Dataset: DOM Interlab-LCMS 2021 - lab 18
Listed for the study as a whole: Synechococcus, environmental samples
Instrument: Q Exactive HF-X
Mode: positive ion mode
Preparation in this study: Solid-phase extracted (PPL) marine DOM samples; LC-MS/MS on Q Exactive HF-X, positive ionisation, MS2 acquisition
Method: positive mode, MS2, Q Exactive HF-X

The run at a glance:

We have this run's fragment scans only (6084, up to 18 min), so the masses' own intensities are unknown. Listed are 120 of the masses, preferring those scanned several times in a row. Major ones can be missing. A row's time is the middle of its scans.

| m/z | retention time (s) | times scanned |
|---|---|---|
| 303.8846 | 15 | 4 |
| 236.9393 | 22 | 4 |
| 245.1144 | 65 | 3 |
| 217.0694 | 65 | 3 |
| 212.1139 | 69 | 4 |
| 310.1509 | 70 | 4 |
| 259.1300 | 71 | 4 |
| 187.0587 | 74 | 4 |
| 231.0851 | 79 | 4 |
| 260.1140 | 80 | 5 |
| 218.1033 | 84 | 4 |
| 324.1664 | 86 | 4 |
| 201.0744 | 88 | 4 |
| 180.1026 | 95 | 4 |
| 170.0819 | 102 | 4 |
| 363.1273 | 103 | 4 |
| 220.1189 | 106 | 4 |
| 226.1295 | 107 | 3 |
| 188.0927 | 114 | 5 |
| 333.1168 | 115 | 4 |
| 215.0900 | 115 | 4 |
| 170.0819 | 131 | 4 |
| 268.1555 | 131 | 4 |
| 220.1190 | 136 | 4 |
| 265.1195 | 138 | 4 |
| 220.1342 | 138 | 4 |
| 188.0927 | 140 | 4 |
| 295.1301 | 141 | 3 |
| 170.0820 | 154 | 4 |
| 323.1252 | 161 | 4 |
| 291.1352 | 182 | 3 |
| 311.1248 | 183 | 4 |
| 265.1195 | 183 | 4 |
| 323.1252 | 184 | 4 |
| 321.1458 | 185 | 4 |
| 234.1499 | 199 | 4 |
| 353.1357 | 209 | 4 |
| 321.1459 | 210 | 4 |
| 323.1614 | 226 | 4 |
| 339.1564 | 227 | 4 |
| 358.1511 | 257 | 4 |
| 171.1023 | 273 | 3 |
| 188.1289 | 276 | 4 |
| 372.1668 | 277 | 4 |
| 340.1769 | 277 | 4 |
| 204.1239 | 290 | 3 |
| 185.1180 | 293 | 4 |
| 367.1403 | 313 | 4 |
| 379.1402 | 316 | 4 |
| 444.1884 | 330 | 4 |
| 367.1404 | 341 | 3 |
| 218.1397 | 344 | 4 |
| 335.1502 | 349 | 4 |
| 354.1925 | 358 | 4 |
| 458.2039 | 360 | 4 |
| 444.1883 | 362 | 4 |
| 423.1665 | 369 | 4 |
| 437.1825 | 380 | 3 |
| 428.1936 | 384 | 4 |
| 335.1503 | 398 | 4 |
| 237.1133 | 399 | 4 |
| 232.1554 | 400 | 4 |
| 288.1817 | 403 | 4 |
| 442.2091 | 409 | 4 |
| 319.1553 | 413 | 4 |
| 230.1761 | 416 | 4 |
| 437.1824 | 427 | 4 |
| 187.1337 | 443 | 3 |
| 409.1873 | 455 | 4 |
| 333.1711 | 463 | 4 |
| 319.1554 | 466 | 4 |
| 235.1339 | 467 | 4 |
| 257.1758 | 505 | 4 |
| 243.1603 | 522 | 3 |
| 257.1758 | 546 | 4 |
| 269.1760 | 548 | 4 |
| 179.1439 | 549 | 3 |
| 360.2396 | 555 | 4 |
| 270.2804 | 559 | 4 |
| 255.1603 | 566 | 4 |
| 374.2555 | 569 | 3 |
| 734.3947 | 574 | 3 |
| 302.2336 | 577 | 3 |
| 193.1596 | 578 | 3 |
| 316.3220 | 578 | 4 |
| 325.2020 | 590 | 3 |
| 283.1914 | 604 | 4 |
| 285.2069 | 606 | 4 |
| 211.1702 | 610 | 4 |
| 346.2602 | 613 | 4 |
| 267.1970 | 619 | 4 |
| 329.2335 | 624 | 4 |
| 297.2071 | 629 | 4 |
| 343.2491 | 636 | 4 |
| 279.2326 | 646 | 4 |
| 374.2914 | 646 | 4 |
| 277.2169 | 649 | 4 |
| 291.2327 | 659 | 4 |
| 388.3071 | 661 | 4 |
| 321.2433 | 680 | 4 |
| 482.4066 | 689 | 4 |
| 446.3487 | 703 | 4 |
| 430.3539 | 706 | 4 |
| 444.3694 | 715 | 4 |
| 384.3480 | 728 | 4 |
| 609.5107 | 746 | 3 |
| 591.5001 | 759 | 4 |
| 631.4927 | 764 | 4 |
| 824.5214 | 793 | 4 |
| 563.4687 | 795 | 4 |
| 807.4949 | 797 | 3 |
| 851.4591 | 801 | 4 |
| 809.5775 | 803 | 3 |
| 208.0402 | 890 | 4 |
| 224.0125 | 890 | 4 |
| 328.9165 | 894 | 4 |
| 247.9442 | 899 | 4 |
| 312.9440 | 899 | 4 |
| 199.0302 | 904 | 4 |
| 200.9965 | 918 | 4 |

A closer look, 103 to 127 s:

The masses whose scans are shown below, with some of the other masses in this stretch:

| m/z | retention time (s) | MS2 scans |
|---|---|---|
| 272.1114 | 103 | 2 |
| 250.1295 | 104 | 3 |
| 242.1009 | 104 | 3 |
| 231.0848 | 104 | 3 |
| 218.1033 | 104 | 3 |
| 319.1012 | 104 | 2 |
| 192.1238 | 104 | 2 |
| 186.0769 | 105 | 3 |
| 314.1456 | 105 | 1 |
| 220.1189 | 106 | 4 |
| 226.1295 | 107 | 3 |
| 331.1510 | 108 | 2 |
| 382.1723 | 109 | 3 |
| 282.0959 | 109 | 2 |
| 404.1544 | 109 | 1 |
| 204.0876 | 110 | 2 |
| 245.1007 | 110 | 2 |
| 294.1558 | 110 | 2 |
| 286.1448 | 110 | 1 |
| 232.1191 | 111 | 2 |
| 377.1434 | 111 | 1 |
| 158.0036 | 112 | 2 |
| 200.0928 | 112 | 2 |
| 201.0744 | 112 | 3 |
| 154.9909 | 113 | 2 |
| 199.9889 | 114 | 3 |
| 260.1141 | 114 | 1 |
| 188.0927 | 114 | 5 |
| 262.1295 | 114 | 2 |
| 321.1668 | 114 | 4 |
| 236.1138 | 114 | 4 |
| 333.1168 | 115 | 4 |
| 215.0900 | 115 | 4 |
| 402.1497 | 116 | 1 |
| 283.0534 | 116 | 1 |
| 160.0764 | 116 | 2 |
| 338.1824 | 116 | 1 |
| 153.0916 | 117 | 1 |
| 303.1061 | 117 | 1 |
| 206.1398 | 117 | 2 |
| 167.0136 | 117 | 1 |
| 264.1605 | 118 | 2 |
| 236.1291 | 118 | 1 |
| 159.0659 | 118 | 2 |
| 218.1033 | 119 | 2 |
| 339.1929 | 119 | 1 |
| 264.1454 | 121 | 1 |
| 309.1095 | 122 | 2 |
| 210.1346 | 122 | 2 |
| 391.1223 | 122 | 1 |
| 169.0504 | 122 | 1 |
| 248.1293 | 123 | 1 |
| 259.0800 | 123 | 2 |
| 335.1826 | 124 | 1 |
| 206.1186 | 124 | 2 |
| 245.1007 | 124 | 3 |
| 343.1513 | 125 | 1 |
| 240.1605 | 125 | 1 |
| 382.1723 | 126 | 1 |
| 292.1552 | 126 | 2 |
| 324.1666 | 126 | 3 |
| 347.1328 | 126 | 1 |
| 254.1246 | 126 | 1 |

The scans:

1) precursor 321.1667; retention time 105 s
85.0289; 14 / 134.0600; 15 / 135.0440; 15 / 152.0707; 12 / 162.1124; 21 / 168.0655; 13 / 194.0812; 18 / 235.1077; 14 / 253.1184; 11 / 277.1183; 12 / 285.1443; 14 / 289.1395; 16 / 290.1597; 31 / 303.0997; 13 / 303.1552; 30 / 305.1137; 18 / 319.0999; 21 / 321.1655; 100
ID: Likely formula C13H24N2O7 ([M+H]+, ion C13H25N2O7+). Estimated probability 0.95.
Peak formulas, by exact mass:
  321.1655 C13H25N2O7+ precursor
  303.1552 C13H23N2O6+ loss of H2O
  289.1395 C12H21N2O6+ loss of CH4O
  285.1443 C13H21N2O5+ loss of 2 H2O
  253.1184 C12H17N2O4+
  235.1077 C12H15N2O3+
  194.0812 C10H12NO3+
  168.0655 C8H10NO3+
  162.1124 C7H16NO3+ loss of C6H9NO4
  152.0707 C8H10NO2+
  135.0440 C8H7O2+
  134.0600 C8H8NO+
  85.0289 C4H5O2+

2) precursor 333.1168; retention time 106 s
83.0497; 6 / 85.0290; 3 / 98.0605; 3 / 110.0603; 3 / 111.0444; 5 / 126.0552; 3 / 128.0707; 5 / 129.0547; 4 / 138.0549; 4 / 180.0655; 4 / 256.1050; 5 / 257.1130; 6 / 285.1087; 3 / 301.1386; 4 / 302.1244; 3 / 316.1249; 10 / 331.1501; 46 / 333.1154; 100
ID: Low-mass fragments fit 111.0444 C6H7O2+, 98.0605 C5H8NO+, 85.0290 C4H5O2+, 83.0497 C5H7O+. No confident formula. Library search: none.

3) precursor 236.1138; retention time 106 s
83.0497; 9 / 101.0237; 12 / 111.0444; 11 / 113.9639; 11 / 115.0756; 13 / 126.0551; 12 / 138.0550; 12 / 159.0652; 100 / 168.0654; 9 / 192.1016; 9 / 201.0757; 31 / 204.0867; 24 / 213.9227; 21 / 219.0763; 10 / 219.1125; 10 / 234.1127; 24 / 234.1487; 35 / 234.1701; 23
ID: Best ion formula, uncertain: C9H18NO6+. Estimated probability 0.85.
Candidates for C9H14O6 [M+NH4]+, with the chance of each:
  triacetin, CC(=O)OCC(COC(C)=O)OC(C)=O (0.24)
  other (0.76)
Peak formulas, by exact mass:
  204.0867 C8H14NO5+ loss of CH4O
  201.0757 C9H13O5+ loss of H2O + NH3
  168.0654 C8H10NO3+
  159.0652 C7H11O4+ loss of C2H7NO2
  138.0550 C7H8NO2+
  126.0551 C6H8NO2+
  115.0756 C6H11O2+ loss of C3H7NO4
  111.0444 C6H7O2+
  101.0237 C4H5O3+ loss of C5H13NO3
  83.0497 C5H7O+ loss of C4H11NO5

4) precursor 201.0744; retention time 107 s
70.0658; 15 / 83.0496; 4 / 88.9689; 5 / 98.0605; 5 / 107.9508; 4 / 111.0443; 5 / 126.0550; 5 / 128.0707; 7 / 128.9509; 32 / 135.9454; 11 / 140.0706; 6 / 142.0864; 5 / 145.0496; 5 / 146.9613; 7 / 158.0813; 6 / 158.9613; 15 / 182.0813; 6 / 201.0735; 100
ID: Low-mass fragments fit 98.0605 C5H8NO+, 83.0496 C5H7O+, 70.0658 C4H8N+. Often a marker: 70.0658 (proline immonium); isomers are possible. No confident formula. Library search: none.

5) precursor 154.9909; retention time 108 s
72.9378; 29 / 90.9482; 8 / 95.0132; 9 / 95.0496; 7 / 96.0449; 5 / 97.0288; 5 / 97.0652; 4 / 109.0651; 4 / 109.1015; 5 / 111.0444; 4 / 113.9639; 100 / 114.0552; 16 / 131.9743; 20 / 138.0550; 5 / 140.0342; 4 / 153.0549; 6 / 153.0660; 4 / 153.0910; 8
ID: Reads as iron adduct ion (FeC4H7N2O+). Estimated probability 0.96.

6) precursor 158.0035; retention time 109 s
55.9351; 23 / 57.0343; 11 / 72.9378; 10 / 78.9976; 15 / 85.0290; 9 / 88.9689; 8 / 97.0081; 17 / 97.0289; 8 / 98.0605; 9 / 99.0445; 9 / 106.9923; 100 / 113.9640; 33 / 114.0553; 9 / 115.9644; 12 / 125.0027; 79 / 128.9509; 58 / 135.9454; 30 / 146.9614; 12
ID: Low-mass fragments fit 97.0289 C5H5O2+, 85.0290 C4H5O2+. No confident formula. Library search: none.

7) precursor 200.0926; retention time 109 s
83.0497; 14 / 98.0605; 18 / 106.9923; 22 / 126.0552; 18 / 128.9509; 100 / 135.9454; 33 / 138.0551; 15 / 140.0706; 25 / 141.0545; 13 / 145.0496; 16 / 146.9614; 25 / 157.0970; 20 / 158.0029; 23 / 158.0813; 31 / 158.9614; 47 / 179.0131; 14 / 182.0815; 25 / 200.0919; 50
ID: The ion is C9H14NO4+. This ion alone may not settle the call.

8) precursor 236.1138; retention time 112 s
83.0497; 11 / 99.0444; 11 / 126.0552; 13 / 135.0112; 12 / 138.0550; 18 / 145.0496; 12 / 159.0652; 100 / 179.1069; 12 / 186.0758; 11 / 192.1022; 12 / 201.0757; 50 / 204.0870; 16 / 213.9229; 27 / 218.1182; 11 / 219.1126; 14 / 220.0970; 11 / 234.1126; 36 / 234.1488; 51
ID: Best ion formula, uncertain: C9H18NO6+. Estimated probability 0.85.
Peak formulas, by exact mass:
  204.0870 C8H14NO5+ loss of CH4O
  201.0757 C9H13O5+ loss of H2O + NH3
  186.0758 C8H12NO4+
  159.0652 C7H11O4+ loss of C2H7NO2
  145.0496 C6H9O4+ loss of C3H9NO2
  138.0550 C7H8NO2+
  126.0552 C6H8NO2+
  99.0444 C5H7O2+ loss of C4H11NO4
  83.0497 C5H7O+ loss of C4H11NO5

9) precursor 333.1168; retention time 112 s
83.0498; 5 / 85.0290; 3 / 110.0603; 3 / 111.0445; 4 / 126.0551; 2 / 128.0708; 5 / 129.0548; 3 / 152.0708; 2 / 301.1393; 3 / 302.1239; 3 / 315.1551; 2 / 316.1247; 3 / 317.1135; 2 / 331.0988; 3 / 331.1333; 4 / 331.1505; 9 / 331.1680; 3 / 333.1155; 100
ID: Low-mass fragments fit 111.0445 C6H7O2+, 85.0290 C4H5O2+, 83.0498 C5H7O+. No confident formula. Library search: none.

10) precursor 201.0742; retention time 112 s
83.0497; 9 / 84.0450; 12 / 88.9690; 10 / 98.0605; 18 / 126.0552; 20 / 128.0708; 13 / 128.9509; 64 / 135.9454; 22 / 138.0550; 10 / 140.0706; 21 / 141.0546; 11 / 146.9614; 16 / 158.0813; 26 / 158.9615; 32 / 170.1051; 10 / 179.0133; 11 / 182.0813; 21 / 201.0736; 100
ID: Low-mass fragments fit 98.0605 C5H8NO+, 84.0450 C4H6NO+. Often a marker: 84.0450 (glutamate or glutamine fragment); isomers are possible. No confident formula. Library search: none.

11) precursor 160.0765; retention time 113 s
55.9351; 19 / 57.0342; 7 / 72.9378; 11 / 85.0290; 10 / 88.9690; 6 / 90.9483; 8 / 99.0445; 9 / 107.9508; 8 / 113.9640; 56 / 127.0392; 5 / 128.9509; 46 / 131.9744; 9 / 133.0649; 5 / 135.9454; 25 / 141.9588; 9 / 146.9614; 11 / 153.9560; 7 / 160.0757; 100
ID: Best ion formula, uncertain: C10H10NO+. The call may need more than this one scan. Much of the strong signal is not assigned to this ion.

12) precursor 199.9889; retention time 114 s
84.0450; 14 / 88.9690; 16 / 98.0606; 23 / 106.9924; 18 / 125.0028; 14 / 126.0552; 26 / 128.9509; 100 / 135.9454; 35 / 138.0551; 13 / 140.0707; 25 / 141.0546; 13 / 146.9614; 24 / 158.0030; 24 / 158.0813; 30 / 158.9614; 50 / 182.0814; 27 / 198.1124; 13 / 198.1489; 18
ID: Reads as iron adduct ion (FeC5H8N2O3+). Estimated probability 0.94.

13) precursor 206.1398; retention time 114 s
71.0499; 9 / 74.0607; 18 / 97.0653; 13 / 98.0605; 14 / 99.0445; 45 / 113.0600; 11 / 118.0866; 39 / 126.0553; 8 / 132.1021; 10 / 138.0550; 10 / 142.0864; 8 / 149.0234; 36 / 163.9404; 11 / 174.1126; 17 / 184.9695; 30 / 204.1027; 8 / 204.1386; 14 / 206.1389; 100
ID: Best ion formula, uncertain: C9H20NO4+. Estimated probability 0.83.
Peak formulas, by exact mass:
  206.1389 C9H20NO4+ precursor
  174.1126 C8H16NO3+ loss of CH4O
  142.0864 C7H12NO2+
  132.1021 C6H14NO2+ loss of C3H6O2
  126.0553 C6H8NO2+
  118.0866 C5H12NO2+ loss of C4H8O2
  113.0600 C6H9O2+
  99.0445 C5H7O2+
  98.0605 C5H8NO+
  97.0653 C6H9O+
  74.0607 C3H8NO+ loss of C6H12O3
  71.0499 C4H7O+ loss of C5H13NO3

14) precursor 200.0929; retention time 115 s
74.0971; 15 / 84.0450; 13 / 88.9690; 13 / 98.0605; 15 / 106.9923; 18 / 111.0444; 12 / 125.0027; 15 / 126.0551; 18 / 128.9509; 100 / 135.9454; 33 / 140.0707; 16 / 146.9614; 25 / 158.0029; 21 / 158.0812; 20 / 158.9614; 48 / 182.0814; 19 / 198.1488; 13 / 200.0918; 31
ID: The ion is C9H14NO4+. This ion alone may not settle the call. Much of the strong signal is not assigned to this ion.

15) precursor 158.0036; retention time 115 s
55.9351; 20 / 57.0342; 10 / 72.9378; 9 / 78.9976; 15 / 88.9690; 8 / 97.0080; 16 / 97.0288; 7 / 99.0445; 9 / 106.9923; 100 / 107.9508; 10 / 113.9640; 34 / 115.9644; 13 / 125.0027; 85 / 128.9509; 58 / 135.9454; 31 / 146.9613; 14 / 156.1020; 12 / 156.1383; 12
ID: Reads as inorganic or metal-containing ion. This scan alone may not settle the call. Estimated probability 0.78.

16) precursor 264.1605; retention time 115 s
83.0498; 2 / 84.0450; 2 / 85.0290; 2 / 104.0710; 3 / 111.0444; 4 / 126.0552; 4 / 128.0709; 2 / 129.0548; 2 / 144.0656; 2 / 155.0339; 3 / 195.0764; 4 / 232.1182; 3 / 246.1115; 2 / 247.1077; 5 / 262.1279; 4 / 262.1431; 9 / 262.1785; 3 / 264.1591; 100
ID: Best ion formula, uncertain: C15H22NO3+.

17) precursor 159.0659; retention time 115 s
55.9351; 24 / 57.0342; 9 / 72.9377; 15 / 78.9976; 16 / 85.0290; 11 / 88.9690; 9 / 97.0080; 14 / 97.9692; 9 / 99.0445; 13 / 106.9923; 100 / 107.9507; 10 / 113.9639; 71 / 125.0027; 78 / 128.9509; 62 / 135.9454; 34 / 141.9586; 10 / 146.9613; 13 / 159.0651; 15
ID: Best ion formula, uncertain: C7H11O4+. This ion alone may not settle the call. Much of the strong signal is not assigned to this ion.

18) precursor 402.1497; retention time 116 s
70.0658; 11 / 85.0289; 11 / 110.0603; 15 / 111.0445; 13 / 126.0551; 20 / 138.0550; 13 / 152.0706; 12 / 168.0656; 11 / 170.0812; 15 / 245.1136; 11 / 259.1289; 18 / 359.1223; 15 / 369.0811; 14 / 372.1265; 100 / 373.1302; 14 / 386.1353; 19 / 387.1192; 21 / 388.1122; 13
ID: Low-mass fragments fit 111.0445 C6H7O2+, 85.0289 C4H5O2+, 70.0658 C4H8N+. Ranked ion formulas (unconfirmed): C14H25N3NaO9+, score 0.13. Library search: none.

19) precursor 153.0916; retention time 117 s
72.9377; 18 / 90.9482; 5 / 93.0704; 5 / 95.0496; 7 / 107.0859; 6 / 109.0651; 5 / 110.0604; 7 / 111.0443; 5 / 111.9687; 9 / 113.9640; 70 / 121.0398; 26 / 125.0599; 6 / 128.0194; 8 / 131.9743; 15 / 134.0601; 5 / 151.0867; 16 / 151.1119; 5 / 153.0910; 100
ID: Likely formula C9H12O2 ([M+H]+, ion C9H13O2+).

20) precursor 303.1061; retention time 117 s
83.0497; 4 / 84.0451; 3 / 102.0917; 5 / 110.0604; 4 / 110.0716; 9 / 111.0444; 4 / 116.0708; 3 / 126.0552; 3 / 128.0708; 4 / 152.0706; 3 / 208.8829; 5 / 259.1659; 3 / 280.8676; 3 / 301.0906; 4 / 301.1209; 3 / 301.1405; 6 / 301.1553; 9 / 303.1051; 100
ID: Low-mass fragments fit 116.0708 C5H10NO2+, 110.0716 C5H8N3+, 102.0917 C5H12NO+, 84.0451 C4H6NO+, 83.0497 C5H7O+. Often a marker: 110.0716 (histidine immonium), 84.0451 (glutamate or glutamine fragment); isomers are possible. No confident formula. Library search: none.

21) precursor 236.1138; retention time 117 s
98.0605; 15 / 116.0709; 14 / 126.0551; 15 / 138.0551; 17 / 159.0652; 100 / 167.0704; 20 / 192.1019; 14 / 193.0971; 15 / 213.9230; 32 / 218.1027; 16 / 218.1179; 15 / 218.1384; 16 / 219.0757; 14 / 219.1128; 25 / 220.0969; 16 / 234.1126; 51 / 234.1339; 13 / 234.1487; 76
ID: Best ion formula, uncertain: C9H18NO6+.

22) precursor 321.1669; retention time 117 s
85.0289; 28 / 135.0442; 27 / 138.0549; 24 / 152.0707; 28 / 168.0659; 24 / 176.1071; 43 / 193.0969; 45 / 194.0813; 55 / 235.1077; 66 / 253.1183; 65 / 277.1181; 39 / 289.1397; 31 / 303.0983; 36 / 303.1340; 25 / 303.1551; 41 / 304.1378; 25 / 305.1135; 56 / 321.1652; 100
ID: Likely formula C13H24N2O7 ([M+H]+, ion C13H25N2O7+). Estimated probability 0.85.
Peak formulas, by exact mass:
  321.1652 C13H25N2O7+ precursor
  303.1551 C13H23N2O6+ loss of H2O
  289.1397 C12H21N2O6+ loss of CH4O
  253.1183 C12H17N2O4+
  235.1077 C12H15N2O3+
  194.0813 C10H12NO3+
  193.0969 C10H13N2O2+
  176.1071 C11H14NO+
  168.0659 C8H10NO3+
  152.0707 C8H10NO2+
  138.0549 C7H8NO2+
  135.0442 C8H7O2+
  85.0289 C4H5O2+

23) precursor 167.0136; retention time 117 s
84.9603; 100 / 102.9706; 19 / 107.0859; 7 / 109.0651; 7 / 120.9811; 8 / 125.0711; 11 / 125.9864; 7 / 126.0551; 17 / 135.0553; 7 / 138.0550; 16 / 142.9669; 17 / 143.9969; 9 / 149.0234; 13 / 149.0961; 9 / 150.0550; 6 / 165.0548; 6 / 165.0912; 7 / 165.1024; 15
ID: Reads as inorganic or metal-containing ion. This scan alone may not settle the call. Estimated probability 0.78.

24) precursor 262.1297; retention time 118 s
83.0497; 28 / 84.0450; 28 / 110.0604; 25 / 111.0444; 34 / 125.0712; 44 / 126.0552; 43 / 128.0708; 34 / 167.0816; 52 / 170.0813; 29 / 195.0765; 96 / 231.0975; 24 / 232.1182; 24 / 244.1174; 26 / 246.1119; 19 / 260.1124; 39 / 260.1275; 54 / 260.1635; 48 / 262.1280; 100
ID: Best ion formula, uncertain: C11H20NO6+. May be an in-source fragment.

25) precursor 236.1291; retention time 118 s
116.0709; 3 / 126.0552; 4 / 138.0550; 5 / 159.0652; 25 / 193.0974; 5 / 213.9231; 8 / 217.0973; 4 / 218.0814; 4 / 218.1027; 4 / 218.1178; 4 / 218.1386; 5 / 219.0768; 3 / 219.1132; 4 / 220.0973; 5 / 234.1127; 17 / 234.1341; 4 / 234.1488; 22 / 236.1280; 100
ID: Best ion formula, uncertain: C13H18NO3+.

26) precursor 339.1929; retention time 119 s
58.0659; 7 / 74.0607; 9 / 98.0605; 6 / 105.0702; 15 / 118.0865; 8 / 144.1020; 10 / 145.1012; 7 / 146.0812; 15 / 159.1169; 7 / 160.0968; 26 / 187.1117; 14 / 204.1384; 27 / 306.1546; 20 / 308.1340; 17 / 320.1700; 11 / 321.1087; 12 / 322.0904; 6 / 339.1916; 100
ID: Low-mass fragments fit 159.1169 C12H15+, 146.0812 C6H12NO3+, 145.1012 C11H13+, 118.0865 C5H12NO2+, 105.0702 C8H9+, 98.0605 C5H8NO+, 74.0607 C3H8NO+, 58.0659 C3H8N+. No confident formula. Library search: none.

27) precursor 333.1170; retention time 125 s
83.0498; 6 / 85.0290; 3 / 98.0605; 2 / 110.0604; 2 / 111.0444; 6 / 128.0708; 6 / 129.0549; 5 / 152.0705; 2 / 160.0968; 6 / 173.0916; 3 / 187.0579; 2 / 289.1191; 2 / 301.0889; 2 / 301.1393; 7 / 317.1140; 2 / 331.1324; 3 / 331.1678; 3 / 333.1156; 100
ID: Neutral losses: C6H10O4 to 187.0579. Low-mass fragments fit 98.0605 C5H8NO+, 85.0290 C4H5O2+, 83.0498 C5H7O+. No confident formula. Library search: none.

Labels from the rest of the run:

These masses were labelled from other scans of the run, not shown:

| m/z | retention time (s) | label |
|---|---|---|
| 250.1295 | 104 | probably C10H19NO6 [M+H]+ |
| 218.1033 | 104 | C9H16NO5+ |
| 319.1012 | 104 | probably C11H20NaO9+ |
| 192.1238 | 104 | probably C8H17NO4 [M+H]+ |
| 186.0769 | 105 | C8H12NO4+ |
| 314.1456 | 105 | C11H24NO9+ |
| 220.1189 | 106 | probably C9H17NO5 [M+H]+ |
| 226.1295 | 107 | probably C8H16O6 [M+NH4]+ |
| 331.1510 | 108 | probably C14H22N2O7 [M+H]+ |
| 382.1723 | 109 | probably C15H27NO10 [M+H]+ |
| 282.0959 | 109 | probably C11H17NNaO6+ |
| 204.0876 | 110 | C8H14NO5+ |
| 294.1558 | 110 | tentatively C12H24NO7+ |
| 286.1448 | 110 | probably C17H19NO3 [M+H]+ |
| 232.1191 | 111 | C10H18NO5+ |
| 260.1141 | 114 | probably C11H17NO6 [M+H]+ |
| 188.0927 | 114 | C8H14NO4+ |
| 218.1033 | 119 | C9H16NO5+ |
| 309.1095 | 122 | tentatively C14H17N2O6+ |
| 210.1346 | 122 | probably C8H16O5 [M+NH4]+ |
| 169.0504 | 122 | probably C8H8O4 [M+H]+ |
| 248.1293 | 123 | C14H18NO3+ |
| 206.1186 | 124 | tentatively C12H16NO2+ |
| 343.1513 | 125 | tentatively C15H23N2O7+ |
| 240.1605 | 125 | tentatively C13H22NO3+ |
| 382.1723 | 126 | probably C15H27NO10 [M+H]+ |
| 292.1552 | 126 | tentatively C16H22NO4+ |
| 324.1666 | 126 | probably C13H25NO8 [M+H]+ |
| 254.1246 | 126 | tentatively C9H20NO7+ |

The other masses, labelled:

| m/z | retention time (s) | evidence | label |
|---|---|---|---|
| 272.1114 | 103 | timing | probably [M+Na]+ of the molecule that gives 250.1295 (C10H19NO6) |
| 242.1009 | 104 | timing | probably [M+Na]+ of the molecule that gives 220.1189 (C9H17NO5) |
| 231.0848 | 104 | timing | probably [M+Na]+ of the molecule that gives 226.1295 (C8H16O6) |
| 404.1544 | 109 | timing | probably [M+Na]+ of the molecule that gives 382.1723 (C15H27NO10) |
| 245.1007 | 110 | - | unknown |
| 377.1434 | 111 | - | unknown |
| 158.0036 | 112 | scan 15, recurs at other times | probably an inorganic or metal-containing ion (perhaps background, or a peak's tail) |
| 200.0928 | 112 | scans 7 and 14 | probably C9H14NO4+ |
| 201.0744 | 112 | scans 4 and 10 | unknown |
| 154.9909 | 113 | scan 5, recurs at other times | probably an iron adduct ion (perhaps background, or a peak's tail) |
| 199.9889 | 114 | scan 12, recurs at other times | probably an iron adduct ion (perhaps background, or a peak's tail) |
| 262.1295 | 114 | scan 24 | tentatively C11H20NO6+ |
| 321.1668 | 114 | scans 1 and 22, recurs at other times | probably C13H24N2O7 [M+H]+ (perhaps background, or a peak's tail) |
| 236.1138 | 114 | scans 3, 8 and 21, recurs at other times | tentatively C9H18NO6+ (perhaps background, or a peak's tail) |
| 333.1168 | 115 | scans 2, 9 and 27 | unknown |
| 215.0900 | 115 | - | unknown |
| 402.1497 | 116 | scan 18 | unknown |
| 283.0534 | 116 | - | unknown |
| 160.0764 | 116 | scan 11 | tentatively C10H10NO+ (the spectrum may be mixed) |
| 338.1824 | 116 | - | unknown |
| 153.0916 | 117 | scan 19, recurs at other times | probably C9H12O2 [M+H]+ (perhaps background, or a peak's tail) |
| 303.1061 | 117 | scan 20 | unknown |
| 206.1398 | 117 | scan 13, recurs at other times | tentatively C9H20NO4+ (perhaps background, or a peak's tail) |
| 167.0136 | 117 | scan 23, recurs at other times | probably an inorganic or metal-containing ion (perhaps background, or a peak's tail) |
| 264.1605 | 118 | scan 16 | tentatively C15H22NO3+ |
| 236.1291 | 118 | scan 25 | tentatively C13H18NO3+ |
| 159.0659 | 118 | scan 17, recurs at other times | tentatively C7H11O4+ (the spectrum may be mixed) (perhaps background, or a peak's tail) |
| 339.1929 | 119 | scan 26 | unknown |
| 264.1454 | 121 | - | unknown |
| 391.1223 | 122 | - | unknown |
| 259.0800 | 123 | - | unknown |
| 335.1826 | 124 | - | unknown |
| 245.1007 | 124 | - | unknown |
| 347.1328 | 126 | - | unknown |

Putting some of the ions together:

- At 104 s, 2 masses probably come from one molecule, C10H19NO6: 250.1295 [M+H]+ and 272.1114 [M+Na]+.
- At 106 s, 2 masses probably come from one molecule, C9H17NO5: 220.1189 [M+H]+ and 242.1009 [M+Na]+.
- At 107 s, 2 masses probably come from one molecule, C8H16O6: 226.1295 [M+NH4]+ and 231.0848 [M+Na]+.
- At 109 s, 2 masses probably come from one molecule, C15H27NO10: 382.1723 [M+H]+ and 404.1544 [M+Na]+.